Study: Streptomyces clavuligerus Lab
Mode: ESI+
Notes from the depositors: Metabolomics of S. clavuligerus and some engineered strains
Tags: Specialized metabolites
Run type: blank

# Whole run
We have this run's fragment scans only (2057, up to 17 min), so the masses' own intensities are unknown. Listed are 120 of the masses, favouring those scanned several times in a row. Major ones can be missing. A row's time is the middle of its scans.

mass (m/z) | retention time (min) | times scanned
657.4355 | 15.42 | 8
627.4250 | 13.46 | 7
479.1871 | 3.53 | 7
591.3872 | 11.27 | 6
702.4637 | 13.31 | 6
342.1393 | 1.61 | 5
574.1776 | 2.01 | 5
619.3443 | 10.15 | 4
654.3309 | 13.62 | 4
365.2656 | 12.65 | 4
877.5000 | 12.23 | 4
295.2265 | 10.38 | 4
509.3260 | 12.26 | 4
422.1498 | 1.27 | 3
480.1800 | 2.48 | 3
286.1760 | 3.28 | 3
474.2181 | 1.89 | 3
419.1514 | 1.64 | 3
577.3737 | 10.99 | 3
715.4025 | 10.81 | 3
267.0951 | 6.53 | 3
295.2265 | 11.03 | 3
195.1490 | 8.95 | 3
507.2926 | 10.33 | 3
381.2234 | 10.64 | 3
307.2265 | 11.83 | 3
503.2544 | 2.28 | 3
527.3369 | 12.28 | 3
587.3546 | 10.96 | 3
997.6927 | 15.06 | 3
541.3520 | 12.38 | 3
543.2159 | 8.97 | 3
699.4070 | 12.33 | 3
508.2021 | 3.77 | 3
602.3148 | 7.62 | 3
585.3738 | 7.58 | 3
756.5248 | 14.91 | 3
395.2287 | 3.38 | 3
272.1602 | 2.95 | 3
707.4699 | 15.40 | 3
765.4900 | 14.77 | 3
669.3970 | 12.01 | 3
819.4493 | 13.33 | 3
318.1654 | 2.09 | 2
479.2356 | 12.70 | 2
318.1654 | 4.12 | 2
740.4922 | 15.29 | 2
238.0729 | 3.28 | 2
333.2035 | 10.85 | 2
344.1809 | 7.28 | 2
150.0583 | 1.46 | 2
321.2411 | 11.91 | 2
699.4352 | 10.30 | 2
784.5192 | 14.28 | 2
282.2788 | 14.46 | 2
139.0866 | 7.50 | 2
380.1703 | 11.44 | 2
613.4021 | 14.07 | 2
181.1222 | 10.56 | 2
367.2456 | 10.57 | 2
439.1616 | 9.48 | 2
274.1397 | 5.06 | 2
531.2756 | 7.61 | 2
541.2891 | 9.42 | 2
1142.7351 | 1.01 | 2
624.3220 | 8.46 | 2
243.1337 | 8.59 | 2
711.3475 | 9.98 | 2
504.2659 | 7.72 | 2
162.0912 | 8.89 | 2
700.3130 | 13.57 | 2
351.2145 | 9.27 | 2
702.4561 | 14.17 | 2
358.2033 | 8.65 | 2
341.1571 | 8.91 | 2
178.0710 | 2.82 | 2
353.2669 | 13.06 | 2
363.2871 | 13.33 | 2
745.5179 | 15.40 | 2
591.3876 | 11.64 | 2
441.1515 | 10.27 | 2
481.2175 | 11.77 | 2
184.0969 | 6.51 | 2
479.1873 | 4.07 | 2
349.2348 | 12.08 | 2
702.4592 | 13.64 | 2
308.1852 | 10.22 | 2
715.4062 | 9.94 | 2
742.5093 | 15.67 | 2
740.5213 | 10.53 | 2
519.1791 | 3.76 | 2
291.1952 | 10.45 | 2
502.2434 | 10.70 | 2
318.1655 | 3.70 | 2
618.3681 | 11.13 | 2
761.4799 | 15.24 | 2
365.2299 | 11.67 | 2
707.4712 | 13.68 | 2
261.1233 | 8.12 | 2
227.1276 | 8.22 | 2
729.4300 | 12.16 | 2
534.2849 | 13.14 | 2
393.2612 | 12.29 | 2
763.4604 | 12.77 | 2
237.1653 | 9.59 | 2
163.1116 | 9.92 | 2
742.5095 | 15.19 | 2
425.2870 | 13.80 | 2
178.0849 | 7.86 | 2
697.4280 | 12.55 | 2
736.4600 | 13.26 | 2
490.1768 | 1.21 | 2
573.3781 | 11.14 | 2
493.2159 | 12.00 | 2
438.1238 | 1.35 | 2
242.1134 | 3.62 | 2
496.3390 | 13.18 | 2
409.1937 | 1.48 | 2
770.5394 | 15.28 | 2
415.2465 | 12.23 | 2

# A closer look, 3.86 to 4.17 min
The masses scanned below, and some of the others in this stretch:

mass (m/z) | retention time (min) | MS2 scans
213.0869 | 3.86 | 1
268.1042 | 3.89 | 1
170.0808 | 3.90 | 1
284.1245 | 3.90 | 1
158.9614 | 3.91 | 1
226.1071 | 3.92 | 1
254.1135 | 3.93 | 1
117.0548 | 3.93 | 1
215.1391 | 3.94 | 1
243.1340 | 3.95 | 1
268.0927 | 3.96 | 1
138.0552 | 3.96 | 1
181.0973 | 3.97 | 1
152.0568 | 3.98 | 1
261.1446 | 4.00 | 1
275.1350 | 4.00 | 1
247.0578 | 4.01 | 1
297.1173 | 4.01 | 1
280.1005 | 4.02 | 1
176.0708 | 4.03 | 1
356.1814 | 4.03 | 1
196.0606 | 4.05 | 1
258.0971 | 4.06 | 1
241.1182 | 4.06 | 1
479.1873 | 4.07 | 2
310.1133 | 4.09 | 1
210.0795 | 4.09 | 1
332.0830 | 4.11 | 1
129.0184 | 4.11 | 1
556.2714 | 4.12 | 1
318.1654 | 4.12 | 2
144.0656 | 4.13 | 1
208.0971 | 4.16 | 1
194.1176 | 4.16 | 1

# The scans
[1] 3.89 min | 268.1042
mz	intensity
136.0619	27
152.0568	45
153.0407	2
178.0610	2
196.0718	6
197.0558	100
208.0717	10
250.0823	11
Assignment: Ion C10H14N5O4+, likely [M+H]+ of C10H13N5O4; structure open.
Peaks:
  m/z 208.0717 C9H10N3O3+
  m/z 197.0558 C8H9N2O4+
  m/z 196.0718 C8H10N3O3+
  m/z 152.0568 C5H6N5O+
  m/z 136.0619 C5H6N5+

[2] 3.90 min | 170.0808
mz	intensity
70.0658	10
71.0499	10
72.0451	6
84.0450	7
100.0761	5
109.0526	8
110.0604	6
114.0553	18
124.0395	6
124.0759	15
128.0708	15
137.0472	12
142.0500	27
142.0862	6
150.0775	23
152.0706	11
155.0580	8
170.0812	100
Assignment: Ion formula C8H12NO3+; adduct and structure open.
Peaks:
  m/z 170.0812 C8H12NO3+ precursor
  m/z 155.0580 C7H9NO3+•
  m/z 152.0706 C8H10NO2+
  m/z 142.0862 C7H12NO2+
  m/z 142.0500 C6H8NO3+
  m/z 137.0472 C7H7NO2+•
  m/z 128.0708 C6H10NO2+
  m/z 124.0759 C7H10NO+
  m/z 124.0395 C6H6NO2+
  m/z 114.0553 C5H8NO2+
  m/z 110.0604 C6H8NO+
  m/z 109.0526 C6H7NO+•
  m/z 100.0761 C5H10NO+
  m/z 84.0450 C4H6NO+
  m/z 72.0451 C3H6NO+
  m/z 71.0499 C4H7O+
  m/z 70.0658 C4H8N+

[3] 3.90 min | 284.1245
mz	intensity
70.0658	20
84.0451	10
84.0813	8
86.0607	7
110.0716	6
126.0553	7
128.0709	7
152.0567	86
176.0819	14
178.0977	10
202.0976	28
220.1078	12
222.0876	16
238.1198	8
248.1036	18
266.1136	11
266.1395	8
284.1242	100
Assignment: Mass differences fit H2O to 266.1136, 2 H2O to 248.1036, CH2O2 + H2O to 220.1078. Fragments with one fitting formula: 128.0709 C6H10NO2+, 126.0553 C6H8NO2+, 110.0716 C5H8N3+, 86.0607 C4H8NO+, 84.0813 C5H10N+, 84.0451 C4H6NO+, 70.0658 C4H8N+. Possible markers: 70.0658 (proline immonium).

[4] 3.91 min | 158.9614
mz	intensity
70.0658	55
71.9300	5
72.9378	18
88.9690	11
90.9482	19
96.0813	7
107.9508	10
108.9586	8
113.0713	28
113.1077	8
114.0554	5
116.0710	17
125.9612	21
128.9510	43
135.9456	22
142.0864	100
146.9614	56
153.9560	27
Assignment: Likely salt cluster ion.

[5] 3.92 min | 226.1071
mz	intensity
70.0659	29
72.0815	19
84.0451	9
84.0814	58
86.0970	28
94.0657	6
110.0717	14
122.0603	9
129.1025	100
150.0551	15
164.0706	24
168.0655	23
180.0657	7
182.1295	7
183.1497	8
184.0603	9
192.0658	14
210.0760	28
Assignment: Best ion formula, uncertain: C11H16NO4+.
Peaks:
  m/z 210.0760 C10H12NO4+
  m/z 192.0658 C10H10NO3+
  m/z 184.0603 C8H10NO4+
  m/z 180.0657 C9H10NO3+
  m/z 168.0655 C8H10NO3+
  m/z 164.0706 C9H10NO2+
  m/z 150.0551 C8H8NO2+
  m/z 122.0603 C7H8NO+
  m/z 94.0657 C6H8N+
  m/z 86.0970 C5H12N+
  m/z 84.0814 C5H10N+
  m/z 84.0451 C4H6NO+
  m/z 72.0815 C4H10N+
  m/z 70.0659 C4H8N+

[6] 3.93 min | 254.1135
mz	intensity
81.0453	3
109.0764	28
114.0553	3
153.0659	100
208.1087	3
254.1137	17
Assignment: Ion C11H16N3O4+, likely [M+H]+ of C11H15N3O4; structure open.
Peaks:
  m/z 254.1137 C11H16N3O4+ precursor
  m/z 153.0659 C7H9N2O2+
  m/z 109.0764 C6H9N2+

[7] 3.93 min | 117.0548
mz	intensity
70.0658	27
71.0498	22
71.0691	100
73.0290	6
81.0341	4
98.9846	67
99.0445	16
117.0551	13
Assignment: Mass differences fit H2O to 99.0445, CH2O2 to 71.0498. Fragments with one fitting formula: 99.0445 C5H7O2+, 73.0290 C3H5O2+, 71.0498 C4H7O+.

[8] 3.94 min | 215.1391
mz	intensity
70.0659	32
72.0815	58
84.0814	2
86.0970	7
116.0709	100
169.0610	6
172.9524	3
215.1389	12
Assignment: Level 2: Valylproline | C10H18N2O3 | [M+H]+ | CC(C)C(N)C(=O)N1CCCC1C(=O)O.
Peaks:
  m/z 215.1389 C10H19N2O3+ precursor
  m/z 116.0709 C5H10NO2+ from *N1CCCC1C(=O)O
  m/z 86.0970 C5H12N+
  m/z 84.0814 C5H10N+
  m/z 72.0815 C4H10N+ valine immonium
  m/z 70.0659 C4H8N+ pyrrolinium (proline/pyrrolidine immonium)

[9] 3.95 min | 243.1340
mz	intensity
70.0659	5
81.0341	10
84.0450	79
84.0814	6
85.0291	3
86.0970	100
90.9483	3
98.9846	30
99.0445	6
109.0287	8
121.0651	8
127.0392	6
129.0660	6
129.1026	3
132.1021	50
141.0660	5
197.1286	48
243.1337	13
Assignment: Ion formula C11H19N2O4+; adduct and structure open.
Peaks:
  m/z 243.1337 C11H19N2O4+ precursor
  m/z 197.1286 C10H17N2O2+
  m/z 141.0660 C6H9N2O2+
  m/z 132.1021 C6H14NO2+
  m/z 129.0660 C5H9N2O2+
  m/z 127.0392 C6H7O3+
  m/z 121.0651 C8H9O+
  m/z 109.0287 C6H5O2+
  m/z 99.0445 C5H7O2+
  m/z 86.0970 C5H12N+
  m/z 84.0814 C5H10N+
  m/z 84.0450 C4H6NO+
  m/z 81.0341 C5H5O+
  m/z 70.0659 C4H8N+

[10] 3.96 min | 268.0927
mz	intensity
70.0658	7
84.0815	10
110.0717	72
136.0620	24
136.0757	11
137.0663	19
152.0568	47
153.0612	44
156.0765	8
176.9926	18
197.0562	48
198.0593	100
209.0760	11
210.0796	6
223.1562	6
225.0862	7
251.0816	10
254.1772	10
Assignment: Fragments with one fitting formula: 156.0765 C6H10N3O2+, 136.0757 C8H10NO+, 136.0620 C5H6N5+, 110.0717 C5H8N3+, 84.0815 C5H10N+, 70.0658 C4H8N+. Possible markers: 136.0620 (protonated adenine), 110.0717 (histidine immonium).

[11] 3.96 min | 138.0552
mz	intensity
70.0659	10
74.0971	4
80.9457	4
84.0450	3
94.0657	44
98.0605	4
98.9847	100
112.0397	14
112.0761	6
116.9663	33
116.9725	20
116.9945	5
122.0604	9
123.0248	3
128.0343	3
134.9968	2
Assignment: Ion formula C7H8NO2+; adduct and structure open. Much of the strong signal is not assigned to this ion.

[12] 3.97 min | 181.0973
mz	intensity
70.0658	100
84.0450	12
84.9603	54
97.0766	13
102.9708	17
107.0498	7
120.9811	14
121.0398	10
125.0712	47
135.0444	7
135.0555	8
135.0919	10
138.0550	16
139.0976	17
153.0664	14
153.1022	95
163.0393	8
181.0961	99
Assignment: Ion formula C9H13N2O2+; adduct and structure open. This scan alone may not settle the call.
Peaks:
  m/z 181.0961 C9H13N2O2+ precursor
  m/z 153.1022 C8H13N2O+
  m/z 153.0664 C7H9N2O2+
  m/z 138.0550 C7H8NO2+
  m/z 135.0919 C8H11N2+
  m/z 135.0555 C7H7N2O+
  m/z 135.0444 C8H7O2+
  m/z 125.0712 C6H9N2O+
  m/z 121.0398 C6H5N2O+
  m/z 107.0498 C7H7O+
  m/z 97.0766 C5H9N2+
  m/z 84.0450 C4H6NO+
  m/z 70.0658 C4H8N+

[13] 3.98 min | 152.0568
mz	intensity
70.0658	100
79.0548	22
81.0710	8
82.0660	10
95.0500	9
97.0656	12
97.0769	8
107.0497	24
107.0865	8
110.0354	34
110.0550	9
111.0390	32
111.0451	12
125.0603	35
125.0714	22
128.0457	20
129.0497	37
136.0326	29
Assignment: Best ion formula, uncertain: C5H6N5O+. Much of the strong signal is not assigned to this ion.

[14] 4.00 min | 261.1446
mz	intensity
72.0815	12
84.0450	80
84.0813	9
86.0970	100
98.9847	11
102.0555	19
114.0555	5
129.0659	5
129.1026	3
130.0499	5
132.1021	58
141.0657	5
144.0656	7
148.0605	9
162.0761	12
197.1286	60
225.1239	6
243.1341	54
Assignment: Ion C11H21N2O5+, likely [M+H]+ of C11H20N2O5; structure open.
Peaks:
  m/z 243.1341 C11H19N2O4+
  m/z 225.1239 C11H17N2O3+
  m/z 197.1286 C10H17N2O2+
  m/z 162.0761 C6H12NO4+
  m/z 148.0605 C5H10NO4+
  m/z 144.0656 C6H10NO3+
  m/z 141.0657 C6H9N2O2+
  m/z 132.1021 C6H14NO2+
  m/z 130.0499 C5H8NO3+
  m/z 129.0659 C5H9N2O2+
  m/z 114.0555 C5H8NO2+
  m/z 102.0555 C4H8NO2+
  m/z 86.0970 C5H12N+
  m/z 84.0813 C5H10N+
  m/z 84.0450 C4H6NO+
  m/z 72.0815 C4H10N+
Chance of each structure for C11H20N2O5 [M+H]+:
  Glu-Leu, CC(C)CC(NC(=O)C(N)CCC(=O)O)C(=O)O, p=19%
  glutamylisoleucine, CCC(C)C(NC(=O)C(N)CCC(=O)O)C(=O)O, p=10%
  something else, p=71%

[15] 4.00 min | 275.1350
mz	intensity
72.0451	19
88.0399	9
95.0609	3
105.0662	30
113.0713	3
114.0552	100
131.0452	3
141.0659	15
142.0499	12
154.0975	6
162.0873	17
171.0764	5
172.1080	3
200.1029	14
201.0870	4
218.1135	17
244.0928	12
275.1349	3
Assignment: Ion C10H19N4O5+, likely [M+H]+ of C10H18N4O5; structure open.
Peaks:
  m/z 275.1349 C10H19N4O5+ precursor
  m/z 244.0928 C9H14N3O5+
  m/z 218.1135 C8H16N3O4+
  m/z 201.0870 C8H13N2O4+
  m/z 200.1029 C8H14N3O3+
  m/z 171.0764 C7H11N2O3+
  m/z 162.0873 C5H12N3O3+
  m/z 154.0975 C7H12N3O+
  m/z 142.0499 C6H8NO3+
  m/z 141.0659 C6H9N2O2+
  m/z 114.0552 C5H8NO2+
  m/z 105.0662 C3H9N2O2+
  m/z 88.0399 C3H6NO2+
  m/z 72.0451 C3H6NO+

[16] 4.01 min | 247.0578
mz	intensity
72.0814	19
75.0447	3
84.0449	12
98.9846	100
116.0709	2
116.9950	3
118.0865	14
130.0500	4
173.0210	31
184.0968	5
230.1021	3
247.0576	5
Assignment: Tentatively glycero-3-phospho-(1'-glycerol), O=P(O)(OCC(O)CO)OCC(O)CO (C6H15O8P, [M+H]+).
Peaks:
  m/z 247.0576 C6H16O8P+ precursor
  m/z 173.0210 C3H10O6P+
  m/z 98.9846 H4O4P+
Chance of each structure for C6H15O8P [M+H]+:
  glycero-3-phospho-(1'-glycerol), O=P(O)(OCC(O)CO)OCC(O)CO, p=53%
  bis(1,3-dihydroxypropan-2-yl) hydrogen phosphate, O=P(O)(OC(CO)CO)OC(CO)CO, p=8%
  O=P(O)(OCC(O)CO)OC(CO)CO, p=5%
  something else, p=34%

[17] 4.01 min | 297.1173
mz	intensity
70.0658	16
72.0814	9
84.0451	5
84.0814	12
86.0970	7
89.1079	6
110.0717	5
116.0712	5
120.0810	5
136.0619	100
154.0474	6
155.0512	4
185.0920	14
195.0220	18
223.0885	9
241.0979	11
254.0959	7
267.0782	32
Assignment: Elutes with scan 15, and together they fit one molecule, C10H18N4O5, as [M+H]+ there and [M+Na]+ here. That would make the ion C10H18N4NaO5+.
Peaks:
  m/z 185.0920 C8H13N2O3+
  m/z 154.0474 C5H9NNaO3+
  m/z 120.0810 C8H10N+
  m/z 116.0712 C5H10NO2+
  m/z 110.0717 C5H8N3+
  m/z 89.1079 C4H13N2+
  m/z 86.0970 C5H12N+
  m/z 84.0814 C5H10N+
  m/z 84.0451 C4H6NO+
  m/z 72.0814 C4H10N+
  m/z 70.0658 C4H8N+

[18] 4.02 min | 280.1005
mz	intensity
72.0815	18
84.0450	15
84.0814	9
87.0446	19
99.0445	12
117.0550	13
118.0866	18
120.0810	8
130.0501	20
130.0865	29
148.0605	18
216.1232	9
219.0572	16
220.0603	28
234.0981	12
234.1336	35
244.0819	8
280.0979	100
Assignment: Fragments with one fitting formula: 130.0865 C6H12NO2+, 130.0501 C5H8NO3+, 120.0810 C8H10N+, 118.0866 C5H12NO2+, 117.0550 C5H9O3+, 99.0445 C5H7O2+, 87.0446 C4H7O2+, 84.0814 C5H10N+, 84.0450 C4H6NO+, 72.0815 C4H10N+. Possible markers: 120.0810 (phenylalanine immonium), 84.0814 (lysine or pipecolate immonium), 84.0450 (glutamate or glutamine fragment).

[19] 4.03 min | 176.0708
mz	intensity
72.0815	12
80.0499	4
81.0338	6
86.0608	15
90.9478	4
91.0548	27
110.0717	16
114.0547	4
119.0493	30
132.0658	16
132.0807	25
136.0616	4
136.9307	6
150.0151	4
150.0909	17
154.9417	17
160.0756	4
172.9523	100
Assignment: Best ion formula, uncertain: C10H10NO2+. Much of the strong signal is not assigned to this ion.

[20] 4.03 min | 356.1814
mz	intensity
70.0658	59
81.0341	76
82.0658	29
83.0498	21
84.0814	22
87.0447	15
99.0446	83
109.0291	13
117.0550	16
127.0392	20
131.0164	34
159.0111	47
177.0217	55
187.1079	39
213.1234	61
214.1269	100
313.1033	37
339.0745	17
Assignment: Best ion formula, uncertain: C16H26N3O6+. This scan alone may not settle the call.
Peaks:
  m/z 213.1234 C10H17N2O3+
  m/z 187.1079 C8H15N2O3+
  m/z 127.0392 C6H7O3+
  m/z 117.0550 C5H9O3+
  m/z 109.0291 C6H5O2+
  m/z 99.0446 C5H7O2+
  m/z 87.0447 C4H7O2+
  m/z 84.0814 C5H10N+
  m/z 83.0498 C5H7O+
  m/z 82.0658 C5H8N+
  m/z 81.0341 C5H5O+
  m/z 70.0658 C4H8N+

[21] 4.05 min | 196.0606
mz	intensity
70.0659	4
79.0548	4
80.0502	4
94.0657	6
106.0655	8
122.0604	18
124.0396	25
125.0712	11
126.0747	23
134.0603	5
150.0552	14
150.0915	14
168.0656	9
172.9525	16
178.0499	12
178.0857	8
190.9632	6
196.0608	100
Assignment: Ion formula C9H10NO4+; adduct and structure open.
Peaks:
  m/z 196.0608 C9H10NO4+ precursor
  m/z 178.0499 C9H8NO3+
  m/z 168.0656 C8H10NO3+
  m/z 150.0552 C8H8NO2+
  m/z 134.0603 C8H8NO+
  m/z 124.0396 C6H6NO2+
  m/z 122.0604 C7H8NO+
  m/z 106.0655 C7H8N+
  m/z 94.0657 C6H8N+
  m/z 80.0502 C5H6N+
  m/z 79.0548 C6H7+

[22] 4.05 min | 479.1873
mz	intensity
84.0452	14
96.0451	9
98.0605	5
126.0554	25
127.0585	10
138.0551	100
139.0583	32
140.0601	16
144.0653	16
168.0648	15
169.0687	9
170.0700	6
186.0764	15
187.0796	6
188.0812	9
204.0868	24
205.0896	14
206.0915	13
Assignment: Likely (NAG)(NAM)-None, CC(=O)NC1C(OC2C(CO)OC(O)C(NC(C)=O)C2OC(C)C(=O)O)OC(CO)C(O)C1O or a close isomer (C19H32N2O13, [M+H-H2O]+).
Peaks:
  m/z 205.0896 C15H11N+•
  m/z 204.0868 C8H14NO5+
  m/z 186.0764 C8H12NO4+
  m/z 168.0648 C8H10NO3+
  m/z 144.0653 C6H10NO3+
  m/z 138.0551 C7H8NO2+
  m/z 126.0554 C6H8NO2+
  m/z 98.0605 C5H8NO+
  m/z 96.0451 C5H6NO+
  m/z 84.0452 C4H6NO+
Chance of each structure:
  (NAG)(NAM)-None, CC(=O)NC1C(OC2C(CO)OC(O)C(NC(C)=O)C2OC(C)C(=O)O)OC(CO)C(O)C1O as [M+H-H2O]+, p=14%
  (NAG)(anNAM)-None, CC(=O)NC1C(OC2C3COC(O3)C(NC(C)=O)C2OC(C)C(=O)O)OC(CO)C(O)C1O as [M+H]+, p=4%
  something else, p=82%

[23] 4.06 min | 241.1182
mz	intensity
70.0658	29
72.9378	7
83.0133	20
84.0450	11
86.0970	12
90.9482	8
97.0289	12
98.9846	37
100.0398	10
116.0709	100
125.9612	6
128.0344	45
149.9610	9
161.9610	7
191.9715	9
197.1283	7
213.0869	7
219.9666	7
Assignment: Ion C11H17N2O4+, likely [M+H]+ of C11H16N2O4; structure open. Class: Carboxylic acids and derivatives.
Peaks:
  m/z 213.0869 C9H13N2O4+
  m/z 197.1283 C10H17N2O2+
  m/z 128.0344 C5H6NO3+
  m/z 116.0709 C5H10NO2+
  m/z 100.0398 C4H6NO2+
  m/z 97.0289 C5H5O2+
  m/z 86.0970 C5H12N+
  m/z 84.0450 C4H6NO+
  m/z 83.0133 C4H3O2+
  m/z 70.0658 C4H8N+

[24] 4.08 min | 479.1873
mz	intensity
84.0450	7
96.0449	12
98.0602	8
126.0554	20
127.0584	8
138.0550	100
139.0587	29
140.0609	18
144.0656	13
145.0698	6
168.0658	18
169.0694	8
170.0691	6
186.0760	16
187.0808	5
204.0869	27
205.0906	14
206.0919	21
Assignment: Likely (NAG)(NAM)-None, CC(=O)NC1C(OC2C(CO)OC(O)C(NC(C)=O)C2OC(C)C(=O)O)OC(CO)C(O)C1O or a close isomer (C19H32N2O13, [M+H-H2O]+).
Peaks:
  m/z 204.0869 C8H14NO5+
  m/z 186.0760 C8H12NO4+
  m/z 168.0658 C8H10NO3+
  m/z 144.0656 C6H10NO3+
  m/z 138.0550 C7H8NO2+
  m/z 126.0554 C6H8NO2+
  m/z 98.0602 C5H8NO+
  m/z 96.0449 C5H6NO+
  m/z 84.0450 C4H6NO+
Chance of each structure:
  (NAG)(NAM)-None, CC(=O)NC1C(OC2C(CO)OC(O)C(NC(C)=O)C2OC(C)C(=O)O)OC(CO)C(O)C1O as [M+H-H2O]+, p=14%
  (NAG)(anNAM)-None, CC(=O)NC1C(OC2C3COC(O3)C(NC(C)=O)C2OC(C)C(=O)O)OC(CO)C(O)C1O as [M+H]+, p=4%
  something else, p=82%

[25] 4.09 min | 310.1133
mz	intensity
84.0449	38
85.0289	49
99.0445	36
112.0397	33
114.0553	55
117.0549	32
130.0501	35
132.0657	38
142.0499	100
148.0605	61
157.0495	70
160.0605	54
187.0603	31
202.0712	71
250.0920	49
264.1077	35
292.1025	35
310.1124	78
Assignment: Ion C11H20NO9+, likely [M+H]+ of C11H19NO9; structure open.
Peaks:
  m/z 310.1124 C11H20NO9+ precursor
  m/z 292.1025 C11H18NO8+
  m/z 264.1077 C10H18NO7+
  m/z 250.0920 C9H16NO7+
  m/z 202.0712 C8H12NO5+
  m/z 187.0603 C8H11O5+
  m/z 160.0605 C6H10NO4+
  m/z 157.0495 C7H9O4+
  m/z 148.0605 C5H10NO4+
  m/z 142.0499 C6H8NO3+
  m/z 132.0657 C5H10NO3+
  m/z 130.0501 C5H8NO3+
  m/z 117.0549 C5H9O3+
  m/z 114.0553 C5H8NO2+
  m/z 112.0397 C5H6NO2+
  m/z 99.0445 C5H7O2+
  m/z 85.0289 C4H5O2+
  m/z 84.0449 C4H6NO+

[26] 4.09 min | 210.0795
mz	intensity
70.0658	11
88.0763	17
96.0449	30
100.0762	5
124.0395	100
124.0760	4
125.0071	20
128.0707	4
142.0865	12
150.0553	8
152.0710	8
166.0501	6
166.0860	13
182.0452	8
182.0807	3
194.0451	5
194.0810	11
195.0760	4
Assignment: Tentatively 3[N-Morpholino]propane sulfonic acid, O=S(=O)(O)CCCN1CCOCC1 (C7H15NO4S, [M+H]+).
Peaks:
  m/z 142.0865 C7H12NO2+
  m/z 128.0707 C6H10NO2+
  m/z 124.0760 C7H10NO+
  m/z 124.0395 C6H6NO2+
  m/z 100.0762 C5H10NO+
  m/z 96.0449 C5H6NO+
  m/z 88.0763 C4H10NO+
  m/z 70.0658 C4H8N+
Chance of each structure for C7H15NO4S [M+H]+:
  3[N-Morpholino]propane sulfonic acid, O=S(=O)(O)CCCN1CCOCC1, p=58%
  something else, p=42%

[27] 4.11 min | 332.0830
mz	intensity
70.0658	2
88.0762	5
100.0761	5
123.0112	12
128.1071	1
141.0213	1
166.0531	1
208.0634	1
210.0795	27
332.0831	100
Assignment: Fragments with one fitting formula: 100.0761 C5H10NO+, 88.0762 C4H10NO+, 70.0658 C4H8N+. Tentative formulas, best first: C13H19ClN3O3S+ 0.18.

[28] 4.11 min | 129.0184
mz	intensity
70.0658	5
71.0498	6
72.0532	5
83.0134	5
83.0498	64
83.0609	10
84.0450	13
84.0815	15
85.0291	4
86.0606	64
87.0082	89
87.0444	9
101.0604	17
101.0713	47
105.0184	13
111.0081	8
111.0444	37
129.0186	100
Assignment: Mass differences fit C2H2O to 87.0082. Fragments with one fitting formula: 111.0081 C5H3O3+, 87.0082 C3H3O3+, 83.0134 C4H3O2+.

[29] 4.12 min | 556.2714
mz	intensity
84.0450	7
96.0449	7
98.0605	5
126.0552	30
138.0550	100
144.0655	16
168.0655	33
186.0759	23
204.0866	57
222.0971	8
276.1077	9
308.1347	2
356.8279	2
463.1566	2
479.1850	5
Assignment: Ion C22H42N3O13+, likely [M+NH4]+ of C22H38N2O13; structure open. Class: Organooxygen compounds.
Peaks:
  m/z 276.1077 C11H18NO7+
  m/z 222.0971 C8H16NO6+
  m/z 204.0866 C8H14NO5+
  m/z 186.0759 C8H12NO4+
  m/z 168.0655 C8H10NO3+
  m/z 144.0655 C6H10NO3+
  m/z 138.0550 C7H8NO2+
  m/z 126.0552 C6H8NO2+
  m/z 98.0605 C5H8NO+
  m/z 96.0449 C5H6NO+
  m/z 84.0450 C4H6NO+

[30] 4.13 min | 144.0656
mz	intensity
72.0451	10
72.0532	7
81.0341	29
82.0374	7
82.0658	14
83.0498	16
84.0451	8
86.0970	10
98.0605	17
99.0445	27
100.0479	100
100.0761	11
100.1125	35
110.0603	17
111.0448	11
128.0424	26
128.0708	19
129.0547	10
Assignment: Ion formula C6H10NO3+; adduct and structure open.

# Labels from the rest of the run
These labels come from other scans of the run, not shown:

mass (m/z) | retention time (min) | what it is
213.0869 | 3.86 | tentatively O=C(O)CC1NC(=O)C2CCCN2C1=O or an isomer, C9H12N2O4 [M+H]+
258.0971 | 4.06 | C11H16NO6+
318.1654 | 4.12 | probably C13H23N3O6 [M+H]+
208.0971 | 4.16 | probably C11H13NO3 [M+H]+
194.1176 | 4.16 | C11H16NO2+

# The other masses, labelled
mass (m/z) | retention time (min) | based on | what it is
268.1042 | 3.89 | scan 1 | probably C10H13N5O4 [M+H]+
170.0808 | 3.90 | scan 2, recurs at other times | C8H12NO3+ (perhaps background, or a peak's tail)
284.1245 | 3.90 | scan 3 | not assigned
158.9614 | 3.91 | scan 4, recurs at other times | probably a salt cluster ion (perhaps background, or a peak's tail)
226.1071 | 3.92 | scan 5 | tentatively C11H16NO4+
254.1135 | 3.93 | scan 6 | probably C11H15N3O4 [M+H]+
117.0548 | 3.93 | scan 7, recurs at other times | not assigned (perhaps background, or a peak's tail)
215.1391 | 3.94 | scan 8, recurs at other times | putatively Valylproline, C10H18N2O3 [M+H]+ (perhaps background, or a peak's tail)
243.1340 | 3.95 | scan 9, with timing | probably [M+H-H2O]+ of the molecule that gives 261.1446 (C11H20N2O5)
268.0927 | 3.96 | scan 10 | not assigned
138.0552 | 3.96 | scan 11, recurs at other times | probably C7H8NO2+ (the spectrum may be mixed) (perhaps background, or a peak's tail)
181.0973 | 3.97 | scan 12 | probably C9H13N2O2+
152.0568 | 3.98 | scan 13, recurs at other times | tentatively C5H6N5O+ (the spectrum may be mixed) (perhaps background, or a peak's tail)
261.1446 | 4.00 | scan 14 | probably C11H20N2O5 [M+H]+
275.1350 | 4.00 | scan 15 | probably C10H18N4O5 [M+H]+
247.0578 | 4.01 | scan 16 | tentatively glycero-3-phospho-(1'-glycerol), C6H15O8P [M+H]+
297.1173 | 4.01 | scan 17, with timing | probably [M+Na]+ of the molecule that gives 275.1350 (C10H18N4O5)
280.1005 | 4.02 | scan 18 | not assigned
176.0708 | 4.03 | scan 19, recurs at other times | tentatively C10H10NO2+ (the spectrum may be mixed) (perhaps background, or a peak's tail)
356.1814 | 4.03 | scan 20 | tentatively C16H26N3O6+
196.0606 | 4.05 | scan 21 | C9H10NO4+
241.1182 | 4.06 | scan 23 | probably C11H16N2O4 [M+H]+
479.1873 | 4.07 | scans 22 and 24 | likely (NAG)(NAM)-None or an isomer, C19H32N2O13 [M+H-H2O]+
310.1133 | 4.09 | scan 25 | probably C11H19NO9 [M+H]+
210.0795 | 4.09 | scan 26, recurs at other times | tentatively 3[N-Morpholino]propane sulfonic acid, C7H15NO4S [M+H]+, usually a lab contaminant (perhaps background, or a peak's tail)
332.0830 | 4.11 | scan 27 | not assigned
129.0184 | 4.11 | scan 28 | not assigned
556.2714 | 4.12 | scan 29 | probably C22H38N2O13 [M+NH4]+
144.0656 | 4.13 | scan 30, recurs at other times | probably C6H10NO3+ (perhaps background, or a peak's tail)

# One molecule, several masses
- At 4.00 min, 2 masses probably come from one molecule, C11H20N2O5: 261.1446 [M+H]+ and 243.1340 [M+H-H2O]+.
- At 4.00 min, 2 masses probably come from one molecule, C10H18N4O5: 275.1350 [M+H]+ and 297.1173 [M+Na]+.